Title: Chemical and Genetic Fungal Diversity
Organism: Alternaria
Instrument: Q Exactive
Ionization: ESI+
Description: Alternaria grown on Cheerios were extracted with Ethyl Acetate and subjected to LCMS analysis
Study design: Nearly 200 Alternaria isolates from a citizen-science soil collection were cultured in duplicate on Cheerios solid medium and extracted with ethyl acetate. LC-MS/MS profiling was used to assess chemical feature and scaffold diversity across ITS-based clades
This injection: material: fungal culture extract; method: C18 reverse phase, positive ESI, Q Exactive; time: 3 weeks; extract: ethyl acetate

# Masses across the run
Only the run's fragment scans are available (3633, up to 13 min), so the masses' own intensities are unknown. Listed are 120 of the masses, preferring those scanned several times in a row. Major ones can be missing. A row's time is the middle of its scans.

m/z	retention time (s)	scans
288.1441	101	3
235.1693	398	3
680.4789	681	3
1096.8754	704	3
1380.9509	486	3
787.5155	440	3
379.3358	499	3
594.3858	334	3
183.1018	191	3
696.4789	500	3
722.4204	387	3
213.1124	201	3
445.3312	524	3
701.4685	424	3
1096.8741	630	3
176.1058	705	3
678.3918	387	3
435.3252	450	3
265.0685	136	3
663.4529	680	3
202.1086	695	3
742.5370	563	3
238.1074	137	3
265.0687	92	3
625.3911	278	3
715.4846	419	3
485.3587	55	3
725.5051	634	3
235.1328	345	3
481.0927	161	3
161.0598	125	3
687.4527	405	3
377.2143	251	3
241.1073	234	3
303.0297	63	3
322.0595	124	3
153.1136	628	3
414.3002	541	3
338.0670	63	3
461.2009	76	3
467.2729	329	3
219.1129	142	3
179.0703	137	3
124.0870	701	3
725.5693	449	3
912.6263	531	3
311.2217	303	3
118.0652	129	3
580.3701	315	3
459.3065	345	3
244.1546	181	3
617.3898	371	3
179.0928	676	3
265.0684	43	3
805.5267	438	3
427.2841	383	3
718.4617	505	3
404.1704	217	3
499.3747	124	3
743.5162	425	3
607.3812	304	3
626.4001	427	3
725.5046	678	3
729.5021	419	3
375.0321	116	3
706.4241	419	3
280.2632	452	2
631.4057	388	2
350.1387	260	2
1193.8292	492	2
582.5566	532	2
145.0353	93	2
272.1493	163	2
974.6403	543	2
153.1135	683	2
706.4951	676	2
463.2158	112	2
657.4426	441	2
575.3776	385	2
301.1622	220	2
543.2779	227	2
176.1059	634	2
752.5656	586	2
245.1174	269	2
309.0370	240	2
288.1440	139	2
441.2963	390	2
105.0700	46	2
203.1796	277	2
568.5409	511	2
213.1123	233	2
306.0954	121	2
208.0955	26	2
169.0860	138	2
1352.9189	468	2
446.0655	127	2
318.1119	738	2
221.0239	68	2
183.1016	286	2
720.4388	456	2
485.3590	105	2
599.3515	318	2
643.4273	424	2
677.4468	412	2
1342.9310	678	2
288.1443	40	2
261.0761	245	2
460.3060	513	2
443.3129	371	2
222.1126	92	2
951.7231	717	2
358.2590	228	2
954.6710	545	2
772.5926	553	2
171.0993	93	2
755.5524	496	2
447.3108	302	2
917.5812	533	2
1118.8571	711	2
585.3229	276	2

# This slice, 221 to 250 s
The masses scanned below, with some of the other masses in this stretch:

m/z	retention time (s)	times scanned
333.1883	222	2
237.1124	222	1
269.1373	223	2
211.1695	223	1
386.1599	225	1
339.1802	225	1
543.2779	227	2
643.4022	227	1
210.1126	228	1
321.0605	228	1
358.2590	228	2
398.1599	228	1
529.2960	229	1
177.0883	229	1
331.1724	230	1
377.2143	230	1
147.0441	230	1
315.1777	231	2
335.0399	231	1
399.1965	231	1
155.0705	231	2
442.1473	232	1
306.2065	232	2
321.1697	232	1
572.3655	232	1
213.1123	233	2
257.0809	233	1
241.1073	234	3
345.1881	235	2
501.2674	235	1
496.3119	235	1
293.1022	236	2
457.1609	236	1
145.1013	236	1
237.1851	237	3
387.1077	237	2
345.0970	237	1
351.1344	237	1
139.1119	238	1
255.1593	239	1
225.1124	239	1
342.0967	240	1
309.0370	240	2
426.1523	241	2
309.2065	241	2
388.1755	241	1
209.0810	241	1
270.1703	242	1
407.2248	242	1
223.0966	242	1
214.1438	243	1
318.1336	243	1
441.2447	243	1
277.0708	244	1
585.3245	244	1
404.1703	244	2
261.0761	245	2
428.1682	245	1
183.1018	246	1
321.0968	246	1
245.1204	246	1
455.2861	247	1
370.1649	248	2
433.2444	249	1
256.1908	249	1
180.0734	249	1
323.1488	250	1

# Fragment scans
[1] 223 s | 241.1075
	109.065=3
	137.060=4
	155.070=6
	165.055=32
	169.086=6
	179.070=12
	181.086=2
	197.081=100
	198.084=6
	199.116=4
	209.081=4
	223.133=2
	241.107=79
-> Ion C12H17O5+, likely [M+H]+ of C12H16O5; structure open.
Structure candidates for C12H16O5 [M+H]+, most likely first:
- COC(=O)C1=C2CCC3(CC2OC1)OCCO3 (0.12)
- COC(=O)C1C(=O)CC2CC3(CC21)OCCO3 (0.08)
- COc1c2c(oc(=O)c1C)C(C)(O)C(C)OC2 (in silico) (0.06)
- COC(=O)C1=CC(C)CC(=O)C1C1OCCO1 (0.06)
- COC1=CC(=O)OC12CCC1(CC2)OCCO1 (0.03)
- something else (0.65)
Peak formulas, by exact mass:
- m/z 241.107 C12H17O5+ (precursor)
- m/z 209.081 C11H13O4+
- m/z 197.081 C10H13O4+
- m/z 179.070 C10H11O3+
- m/z 169.086 C9H13O3+
- m/z 165.055 C9H9O3+
- m/z 155.070 C8H11O3+

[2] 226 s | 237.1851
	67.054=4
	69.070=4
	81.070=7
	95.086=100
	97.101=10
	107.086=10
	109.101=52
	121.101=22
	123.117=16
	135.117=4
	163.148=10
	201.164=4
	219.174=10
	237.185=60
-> Composition C15H25O2+; not identified further.
Peak formulas, by exact mass:
- m/z 237.185 C15H25O2+ (precursor)
- m/z 219.174 C15H23O+
- m/z 201.164 C15H21+
- m/z 163.148 C12H19+
- m/z 135.117 C10H15+
- m/z 123.117 C9H15+
- m/z 121.101 C9H13+
- m/z 109.101 C8H13+
- m/z 107.086 C8H11+
- m/z 97.101 C7H13+
- m/z 95.086 C7H11+
- m/z 81.070 C6H9+
- m/z 69.070 C5H9+
- m/z 67.054 C5H7+

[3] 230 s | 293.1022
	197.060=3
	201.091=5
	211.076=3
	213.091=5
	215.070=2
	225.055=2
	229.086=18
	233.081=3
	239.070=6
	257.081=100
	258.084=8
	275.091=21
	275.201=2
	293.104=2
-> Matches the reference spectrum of Altenuene. Formula C15H16O6, ion [M+H]+, structure COc1cc(O)c2c(c1)C1=CC(O)C(O)CC1(C)OC2=O. A positional isomer or stereoisomer could give the same spectrum.
Peak formulas, by exact mass:
- m/z 293.104 C15H17O6+ (precursor)
- m/z 275.091 C15H15O5+
- m/z 257.081 C15H13O4+
- m/z 239.070 C15H11O3+
- m/z 229.086 C14H13O3+
- m/z 225.055 C14H9O3+
- m/z 215.070 C13H11O3+
- m/z 213.091 C14H13O2+
- m/z 211.076 C14H11O2+
- m/z 201.091 C13H13O2+
- m/z 197.060 C13H9O2+

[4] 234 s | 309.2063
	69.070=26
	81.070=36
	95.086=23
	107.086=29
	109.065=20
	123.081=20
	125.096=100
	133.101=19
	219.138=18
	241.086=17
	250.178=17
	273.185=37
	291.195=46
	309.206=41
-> Composition C18H29O4+; not identified further.
Peak formulas, by exact mass:
- m/z 309.206 C18H29O4+ (precursor)
- m/z 291.195 C18H27O3+
- m/z 273.185 C18H25O2+
- m/z 219.138 C14H19O2+
- m/z 133.101 C10H13+
- m/z 125.096 C8H13O+
- m/z 123.081 C8H11O+
- m/z 109.065 C7H9O+
- m/z 107.086 C8H11+
- m/z 95.086 C7H11+
- m/z 81.070 C6H9+
- m/z 69.070 C5H9+

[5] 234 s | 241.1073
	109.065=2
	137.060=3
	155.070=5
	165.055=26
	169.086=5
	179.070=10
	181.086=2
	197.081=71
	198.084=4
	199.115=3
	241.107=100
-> Ion C12H17O5+, likely [M+H]+ of C12H16O5; structure open.
Structure candidates for C12H16O5 [M+H]+, most likely first:
- COC(=O)C1=C2CCC3(CC2OC1)OCCO3 (0.12)
- COC(=O)C1C(=O)CC2CC3(CC21)OCCO3 (0.08)
- COc1c2c(oc(=O)c1C)C(C)(O)C(C)OC2 (in silico) (0.06)
- COC(=O)C1=CC(C)CC(=O)C1C1OCCO1 (0.06)
- COC1=CC(=O)OC12CCC1(CC2)OCCO1 (0.03)
- something else (0.65)
Peak formulas, by exact mass:
- m/z 241.107 C12H17O5+ (precursor)
- m/z 197.081 C10H13O4+
- m/z 179.070 C10H11O3+
- m/z 169.086 C9H13O3+
- m/z 165.055 C9H9O3+
- m/z 155.070 C8H11O3+
- m/z 137.060 C8H9O2+

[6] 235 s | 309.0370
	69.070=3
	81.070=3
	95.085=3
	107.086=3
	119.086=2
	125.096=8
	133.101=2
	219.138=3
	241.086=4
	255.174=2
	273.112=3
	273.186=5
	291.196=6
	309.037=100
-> Best ion formula, uncertain: C15H10NaO6+. This ion alone may not settle the call.

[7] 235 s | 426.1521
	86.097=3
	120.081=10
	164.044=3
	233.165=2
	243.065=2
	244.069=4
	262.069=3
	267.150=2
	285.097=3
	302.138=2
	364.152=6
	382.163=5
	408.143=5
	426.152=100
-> Best ion formula, uncertain: C21H25NNaO7+.
Peak formulas, by exact mass:
- m/z 426.152 C21H25NNaO7+ (precursor)
- m/z 408.143 C21H23NNaO6+
- m/z 382.163 C20H25NNaO5+
- m/z 364.152 C20H23NNaO4+
- m/z 302.138 C17H20NO4+
- m/z 285.097 C13H17O7+
- m/z 262.069 C11H13NNaO5+
- m/z 243.065 C14H11O4+
- m/z 120.081 C8H10N+
- m/z 86.097 C5H12N+

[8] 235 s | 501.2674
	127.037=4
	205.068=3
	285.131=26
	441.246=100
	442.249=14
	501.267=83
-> [M+Na]+ of C23H42O10; a weak lead is CC(=O)OC(CC(O)C(C)(O)CCC=C(C)C)C(C)=CCOCC(O)C(O)C(O)C(O)CO or something close to it. Likely class: Prenol lipids.
Structure candidates for C23H42O10 [M+Na]+, most likely first:
- CC(=O)OC(CC(O)C(C)(O)CCC=C(C)C)C(C)=CCOCC(O)C(O)C(O)C(O)CO (0.21)
- CC(=O)OC(CC(O)C(C)(O)CCC=C(C)C)C(C)=CCOC(C(O)CO)C(O)C(O)CO (in silico) (0.11)
- Climacomontanetate, CC(=O)OC(CC(O)C(C)(O)CCC=C(C)C)C(C)=CCOC(CO)C(O)C(O)C(O)CO (0.06)
- something else (0.62)
Peak formulas, by exact mass:
- m/z 501.267 C23H42NaO10+ (precursor)
- m/z 441.246 C21H38NaO8+
- m/z 285.131 C12H22NaO6+
- m/z 127.037 C4H8NaO3+

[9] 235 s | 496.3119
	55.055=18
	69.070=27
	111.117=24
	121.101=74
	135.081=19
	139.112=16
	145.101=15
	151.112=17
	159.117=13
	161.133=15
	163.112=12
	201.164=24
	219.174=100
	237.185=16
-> Comes out with scan 8, and the two masses fit one molecule, C23H42O10, as [M+Na]+ there and [M+NH4]+ here. So this ion is probably C23H46NO10+.
Peak formulas, by exact mass:
- m/z 237.185 C15H25O2+
- m/z 219.174 C15H23O+
- m/z 201.164 C15H21+
- m/z 163.112 C11H15O+
- m/z 161.133 C12H17+
- m/z 159.117 C12H15+
- m/z 151.112 C10H15O+
- m/z 145.101 C11H13+
- m/z 139.112 C9H15O+
- m/z 135.081 C9H11O+
- m/z 121.101 C9H13+
- m/z 111.117 C8H15+
- m/z 69.070 C5H9+
- m/z 55.055 C4H7+

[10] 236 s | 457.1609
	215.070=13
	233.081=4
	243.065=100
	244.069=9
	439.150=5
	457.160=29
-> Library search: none. Tentative formulas, best first: C23H25N2O8+, score 0.80. The first would be C23H24N2O8 as [M+H]+. Assuming C23H25N2O8+: assigned ions: 439.150 C23H23N2O7+, 243.065 C14H11O4+, 215.070 C13H11O3+.

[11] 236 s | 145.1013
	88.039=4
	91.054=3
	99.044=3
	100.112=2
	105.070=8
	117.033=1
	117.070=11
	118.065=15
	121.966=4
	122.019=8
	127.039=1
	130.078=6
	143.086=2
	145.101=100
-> Composition C11H13+; not identified further. A better scan would help confirm this.

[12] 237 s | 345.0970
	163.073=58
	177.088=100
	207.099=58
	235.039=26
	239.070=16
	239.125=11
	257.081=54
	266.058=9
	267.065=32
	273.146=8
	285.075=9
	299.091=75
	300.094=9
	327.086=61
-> Ion C18H17O7+, likely [M+H]+ of C18H16O7; structure open.
Structure candidates for C18H16O7 [M+H]+, most likely first:
- COc1cc(C=O)cc(-c2cc(C=CC(=O)O)cc(OC)c2O)c1O (0.23)
- COC(=O)C(=Cc1ccc(O)c(O)c1)c1c(C=O)ccc(OC)c1O (0.03)
- something else (0.74)
Peak formulas, by exact mass:
- m/z 327.086 C18H15O6+
- m/z 299.091 C17H15O5+
- m/z 285.075 C16H13O5+
- m/z 267.065 C16H11O4+
- m/z 257.081 C15H13O4+
- m/z 239.070 C15H11O3+

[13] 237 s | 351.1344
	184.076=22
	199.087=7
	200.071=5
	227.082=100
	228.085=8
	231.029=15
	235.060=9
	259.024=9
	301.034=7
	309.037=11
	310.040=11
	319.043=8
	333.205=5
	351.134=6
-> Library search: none. Tentative formulas, best first: C20H19N2O4+, score 0.09.

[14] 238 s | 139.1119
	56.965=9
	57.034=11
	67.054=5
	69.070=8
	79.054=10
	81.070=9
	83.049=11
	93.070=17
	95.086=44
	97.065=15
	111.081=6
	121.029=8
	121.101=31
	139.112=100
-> Composition C9H15O+; not identified further.
Peak formulas, by exact mass:
- m/z 139.112 C9H15O+ (precursor)
- m/z 121.101 C9H13+
- m/z 111.081 C7H11O+
- m/z 97.065 C6H9O+
- m/z 95.086 C7H11+
- m/z 93.070 C7H9+
- m/z 83.049 C5H7O+
- m/z 81.070 C6H9+
- m/z 79.054 C6H7+
- m/z 69.070 C5H9+
- m/z 67.054 C5H7+
- m/z 57.034 C3H5O+

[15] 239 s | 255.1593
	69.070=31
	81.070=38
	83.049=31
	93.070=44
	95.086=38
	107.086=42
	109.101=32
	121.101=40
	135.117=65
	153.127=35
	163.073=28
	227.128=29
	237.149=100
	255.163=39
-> Formula only (level 4): ion C14H23O4+; adduct uncertain.
Peak formulas, by exact mass:
- m/z 237.149 C14H21O3+
- m/z 227.128 C12H19O4+
- m/z 153.127 C10H17O+
- m/z 135.117 C10H15+
- m/z 121.101 C9H13+
- m/z 109.101 C8H13+
- m/z 107.086 C8H11+
- m/z 95.086 C7H11+
- m/z 93.070 C7H9+
- m/z 83.049 C5H7O+
- m/z 81.070 C6H9+
- m/z 69.070 C5H9+

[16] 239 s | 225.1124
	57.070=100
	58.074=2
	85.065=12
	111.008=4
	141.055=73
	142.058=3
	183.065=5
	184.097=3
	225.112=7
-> Ion C12H17O4+, likely [M+H]+ of C12H16O4; structure open. Likely class: Pyrans.
Structure candidates for C12H16O4 [M+H]+, most likely first:
- Phomapyrone B, CCC(C)C(=O)Cc1cc(O)c(C)c(=O)o1 (0.14)
- C=C1C(=O)C(C(=O)C(C)CC)=C(O)OC1C (0.13)
- CC(C)CC(=O)C(C)c1cc(O)cc(=O)o1 (in silico) (0.08)
- something else (0.65)
Peak formulas, by exact mass:
- m/z 225.112 C12H17O4+ (precursor)
- m/z 183.065 C9H11O4+
- m/z 141.055 C7H9O3+
- m/z 111.008 C5H3O3+
- m/z 85.065 C5H9O+
- m/z 57.070 C4H9+

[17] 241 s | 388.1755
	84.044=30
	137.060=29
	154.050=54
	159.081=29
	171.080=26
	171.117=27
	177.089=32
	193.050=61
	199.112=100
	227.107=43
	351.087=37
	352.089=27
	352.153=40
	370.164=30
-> Ion C21H26NO6+, likely [M+H]+ of C21H25NO6; structure open.
Structure candidates for C21H25NO6 [M+H]+, most likely first:
- CC=C(C=C(C)C=CC=CC=C(C)C(=O)C1C(=O)NC2(O)CCOC12)C(=O)O (0.22)
- something else (0.78)
Peak formulas, by exact mass:
- m/z 370.164 C21H24NO5+
- m/z 352.153 C21H22NO4+
- m/z 227.107 C15H15O2+
- m/z 199.112 C14H15O+
- m/z 193.050 C10H9O4+
- m/z 171.117 C13H15+
- m/z 171.080 C12H11O+
- m/z 159.081 C11H11O+
- m/z 154.050 C7H8NO3+
- m/z 137.060 C8H9O2+
- m/z 84.044 C4H6NO+

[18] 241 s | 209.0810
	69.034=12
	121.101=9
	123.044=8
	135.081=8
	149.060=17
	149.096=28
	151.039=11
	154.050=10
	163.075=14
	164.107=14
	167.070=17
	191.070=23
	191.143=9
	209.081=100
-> Formula only (level 4): ion C11H13O4+; adduct uncertain.
Peak formulas, by exact mass:
- m/z 209.081 C11H13O4+ (precursor)
- m/z 191.070 C11H11O3+
- m/z 167.070 C9H11O3+
- m/z 163.075 C10H11O2+
- m/z 151.039 C8H7O3+
- m/z 149.060 C9H9O2+
- m/z 135.081 C9H11O+
- m/z 123.044 C7H7O2+
- m/z 121.101 C9H13+
- m/z 69.034 C4H5O+

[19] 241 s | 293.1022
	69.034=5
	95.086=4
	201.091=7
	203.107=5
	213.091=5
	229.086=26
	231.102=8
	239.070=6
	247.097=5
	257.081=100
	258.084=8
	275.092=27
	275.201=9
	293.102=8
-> Formula C15H16O6, ion [M+H]+. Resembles Altenuene (COc1cc(O)c2c(c1)C1=CC(O)C(O)CC1(C)OC2=O) but not peak for peak; possibly an isomer.
Peak formulas, by exact mass:
- m/z 293.102 C15H17O6+ (precursor)
- m/z 275.092 C15H15O5+
- m/z 257.081 C15H13O4+
- m/z 247.097 C14H15O4+
- m/z 239.070 C15H11O3+
- m/z 231.102 C14H15O3+
- m/z 229.086 C14H13O3+
- m/z 213.091 C14H13O2+
- m/z 203.107 C13H15O2+
- m/z 201.091 C13H13O2+

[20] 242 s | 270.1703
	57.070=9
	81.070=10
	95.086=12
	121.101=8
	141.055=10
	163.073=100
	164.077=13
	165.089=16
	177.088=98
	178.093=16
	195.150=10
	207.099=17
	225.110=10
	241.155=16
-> Ion C14H24NO4+, likely [M+NH4]+ of C14H20O4; structure open. Much of the strong signal is not assigned to this ion.

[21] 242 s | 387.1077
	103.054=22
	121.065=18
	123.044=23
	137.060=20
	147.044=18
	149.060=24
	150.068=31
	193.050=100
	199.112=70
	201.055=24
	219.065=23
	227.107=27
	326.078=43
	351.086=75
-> Ion C20H19O8+, likely [M+H]+ of C20H18O8; structure open.
Structure candidates for C20H18O8 [M+H]+, most likely first:
- DCA-CC, COc1cc(C2Oc3c(OC)cc(C=CC(=O)O)cc3C2C(=O)O)ccc1O (0.09)
- COc1cc(C=CC(=O)O)ccc1Oc1cc(C=CC(=O)O)cc(OC)c1O (0.04)
- something else (0.87)
Peak formulas, by exact mass:
- m/z 351.086 C20H15O6+
- m/z 326.078 C18H14O6+•
- m/z 227.107 C15H15O2+
- m/z 219.065 C12H11O4+
- m/z 201.055 C12H9O3+
- m/z 199.112 C14H15O+
- m/z 193.050 C10H9O4+
- m/z 150.068 C9H10O2+•
- m/z 149.060 C9H9O2+
- m/z 147.044 C9H7O2+
- m/z 137.060 C8H9O2+
- m/z 123.044 C7H7O2+
- m/z 121.065 C8H9O+
- m/z 103.054 C8H7+

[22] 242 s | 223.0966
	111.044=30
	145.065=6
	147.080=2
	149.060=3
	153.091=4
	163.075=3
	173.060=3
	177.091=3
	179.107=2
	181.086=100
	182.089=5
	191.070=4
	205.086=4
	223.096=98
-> Composition C12H15O4+; not identified further.
Peak formulas, by exact mass:
- m/z 223.096 C12H15O4+ (precursor)
- m/z 205.086 C12H13O3+
- m/z 181.086 C10H13O3+
- m/z 153.091 C9H13O2+
- m/z 145.065 C10H9O+
- m/z 111.044 C6H7O2+

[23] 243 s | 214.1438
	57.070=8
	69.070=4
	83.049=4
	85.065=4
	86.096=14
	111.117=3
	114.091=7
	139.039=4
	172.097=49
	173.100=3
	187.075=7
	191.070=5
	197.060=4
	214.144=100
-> Ion C11H20NO3+, likely [M+H]+ of C11H19NO3; structure open.
Peak formulas, by exact mass:
- m/z 214.144 C11H20NO3+ (precursor)
- m/z 172.097 C8H14NO3+
- m/z 114.091 C6H12NO+
- m/z 111.117 C8H15+
- m/z 86.096 C5H12N+
- m/z 85.065 C5H9O+
- m/z 83.049 C5H7O+
- m/z 69.070 C5H9+
- m/z 57.070 C4H9+

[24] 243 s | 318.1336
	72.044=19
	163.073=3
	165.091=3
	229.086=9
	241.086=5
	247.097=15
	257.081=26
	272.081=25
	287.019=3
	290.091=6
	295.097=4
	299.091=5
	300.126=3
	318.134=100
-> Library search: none. No confident formula. Fragments with one fitting formula: 72.044 C3H6NO+.

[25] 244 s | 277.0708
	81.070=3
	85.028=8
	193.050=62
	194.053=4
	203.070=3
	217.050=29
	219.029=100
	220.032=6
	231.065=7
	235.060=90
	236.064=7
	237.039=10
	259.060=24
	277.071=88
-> Ion C14H13O6+, likely [M+H]+ of C14H12O6; structure open.
Peak formulas, by exact mass:
- m/z 277.071 C14H13O6+ (precursor)
- m/z 259.060 C14H11O5+
- m/z 237.039 C11H9O6+
- m/z 235.060 C12H11O5+
- m/z 231.065 C13H11O4+
- m/z 219.029 C11H7O5+
- m/z 217.050 C12H9O4+
- m/z 193.050 C10H9O4+
- m/z 85.028 C4H5O2+

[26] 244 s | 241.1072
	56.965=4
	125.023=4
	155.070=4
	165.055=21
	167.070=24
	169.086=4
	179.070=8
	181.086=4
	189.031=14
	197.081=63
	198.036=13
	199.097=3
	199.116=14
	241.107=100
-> Ion C12H17O5+, likely [M+H]+ of C12H16O5; structure open.
Structure candidates for C12H16O5 [M+H]+, most likely first:
- COC(=O)C1=C2CCC3(CC2OC1)OCCO3 (0.12)
- COC(=O)C1C(=O)CC2CC3(CC21)OCCO3 (0.08)
- COc1c2c(oc(=O)c1C)C(C)(O)C(C)OC2 (in silico) (0.06)
- COC(=O)C1=CC(C)CC(=O)C1C1OCCO1 (0.06)
- COC1=CC(=O)OC12CCC1(CC2)OCCO1 (0.03)
- something else (0.65)
Peak formulas, by exact mass:
- m/z 241.107 C12H17O5+ (precursor)
- m/z 199.097 C10H15O4+
- m/z 197.081 C10H13O4+
- m/z 181.086 C10H13O3+
- m/z 179.070 C10H11O3+
- m/z 169.086 C9H13O3+
- m/z 167.070 C9H11O3+
- m/z 165.055 C9H9O3+
- m/z 155.070 C8H11O3+
- m/z 125.023 C6H5O3+

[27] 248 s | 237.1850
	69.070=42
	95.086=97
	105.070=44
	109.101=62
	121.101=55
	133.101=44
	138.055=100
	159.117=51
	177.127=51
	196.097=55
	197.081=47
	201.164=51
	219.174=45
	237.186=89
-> Ion C15H25O2+, likely [M+H]+ of C15H24O2; structure open.
Structure candidates for C15H24O2 [M+H]+, most likely first:
- Capsidiol, C=C(C)C1CC=C2C(O)CC(O)C(C)C2(C)C1 (0.15)
- Isosativenediol, C=C1C2C(O)C3C(C(C)C)CCC1(C)C3C2O (0.04)
- something else (0.81)
Peak formulas, by exact mass:
- m/z 237.186 C15H25O2+ (precursor)
- m/z 219.174 C15H23O+
- m/z 201.164 C15H21+
- m/z 177.127 C12H17O+
- m/z 159.117 C12H15+
- m/z 133.101 C10H13+
- m/z 121.101 C9H13+
- m/z 109.101 C8H13+
- m/z 105.070 C8H9+
- m/z 95.086 C7H11+
- m/z 69.070 C5H9+

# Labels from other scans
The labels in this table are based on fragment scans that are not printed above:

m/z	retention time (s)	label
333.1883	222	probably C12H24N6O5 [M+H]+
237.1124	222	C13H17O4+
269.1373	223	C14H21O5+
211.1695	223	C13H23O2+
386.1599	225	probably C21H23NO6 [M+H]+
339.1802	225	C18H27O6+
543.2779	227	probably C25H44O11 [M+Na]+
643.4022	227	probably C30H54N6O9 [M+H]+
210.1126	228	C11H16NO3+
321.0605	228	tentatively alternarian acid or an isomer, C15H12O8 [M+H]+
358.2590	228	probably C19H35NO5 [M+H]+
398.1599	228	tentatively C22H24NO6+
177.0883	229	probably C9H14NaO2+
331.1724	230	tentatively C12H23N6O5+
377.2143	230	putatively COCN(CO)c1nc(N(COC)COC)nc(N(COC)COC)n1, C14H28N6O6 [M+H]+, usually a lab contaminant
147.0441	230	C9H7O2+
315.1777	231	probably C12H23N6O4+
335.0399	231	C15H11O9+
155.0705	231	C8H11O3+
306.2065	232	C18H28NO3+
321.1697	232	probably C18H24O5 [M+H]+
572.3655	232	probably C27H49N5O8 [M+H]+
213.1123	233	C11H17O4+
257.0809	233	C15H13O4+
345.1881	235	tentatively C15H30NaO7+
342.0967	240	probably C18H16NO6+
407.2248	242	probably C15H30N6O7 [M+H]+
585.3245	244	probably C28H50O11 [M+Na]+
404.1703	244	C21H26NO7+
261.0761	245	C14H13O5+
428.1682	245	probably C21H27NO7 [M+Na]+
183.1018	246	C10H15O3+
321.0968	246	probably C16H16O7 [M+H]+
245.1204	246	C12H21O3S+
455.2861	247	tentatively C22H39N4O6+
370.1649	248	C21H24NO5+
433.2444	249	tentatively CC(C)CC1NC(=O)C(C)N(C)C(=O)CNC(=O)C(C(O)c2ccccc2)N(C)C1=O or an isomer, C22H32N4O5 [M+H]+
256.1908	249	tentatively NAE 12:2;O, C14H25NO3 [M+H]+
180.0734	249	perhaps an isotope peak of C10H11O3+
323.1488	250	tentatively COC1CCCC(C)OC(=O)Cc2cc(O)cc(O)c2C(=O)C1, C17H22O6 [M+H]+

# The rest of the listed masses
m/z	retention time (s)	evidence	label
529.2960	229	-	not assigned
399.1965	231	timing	probably [M+Na]+ of the molecule that gives 377.2143 (putatively COCN(CO)c1nc(N(COC)COC)nc(N(COC)COC)n1), usually a lab contaminant
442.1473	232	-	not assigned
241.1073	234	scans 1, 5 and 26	probably C12H16O5 [M+H]+
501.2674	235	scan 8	tentatively CC(=O)OC(CC(O)C(C)(O)CCC=C(C)C)C(C)=CCOCC(O)C(O)C(O)C(O)CO or an isomer, C23H42O10 [M+Na]+
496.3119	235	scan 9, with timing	probably [M+NH4]+ of the molecule that gives 501.2674 (C23H42O10)
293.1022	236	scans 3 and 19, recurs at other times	putatively Altenuene, C15H16O6 [M+H]+ (perhaps background, or a peak's tail)
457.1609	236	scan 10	not assigned
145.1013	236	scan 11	probably C11H13+
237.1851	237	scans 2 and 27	probably C15H24O2 [M+H]+
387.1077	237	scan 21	probably C20H18O8 [M+H]+
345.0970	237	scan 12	probably C18H16O7 [M+H]+
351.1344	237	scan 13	not assigned
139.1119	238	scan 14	C9H15O+
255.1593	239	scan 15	C14H23O4+
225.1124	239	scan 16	probably C12H16O4 [M+H]+
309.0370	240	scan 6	tentatively C15H10NaO6+
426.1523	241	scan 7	tentatively C21H25NNaO7+
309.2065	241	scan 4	C18H29O4+
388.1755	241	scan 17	probably C21H25NO6 [M+H]+
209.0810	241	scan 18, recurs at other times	C11H13O4+ (perhaps background, or a peak's tail)
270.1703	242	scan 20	probably C14H20O4 [M+NH4]+ (the spectrum may be mixed)
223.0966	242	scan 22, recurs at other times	C12H15O4+ (perhaps background, or a peak's tail)
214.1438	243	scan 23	probably C11H19NO3 [M+H]+
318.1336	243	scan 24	not assigned
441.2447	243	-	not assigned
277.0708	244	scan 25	probably C14H12O6 [M+H]+

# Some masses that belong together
- At 230 s, 2 masses probably come from one molecule, putatively COCN(CO)c1nc(N(COC)COC)nc(N(COC)COC)n1 (C14H28N6O6), usually a lab contaminant: 377.2143 [M+H]+ and 399.1965 [M+Na]+.
- At 235 s, 2 masses probably come from one molecule, tentatively CC(=O)OC(CC(O)C(C)(O)CCC=C(C)C)C(C)=CCOCC(O)C(O)C(O)C(O)CO or an isomer (C23H42O10): 501.2674 [M+Na]+ and 496.3119 [M+NH4]+.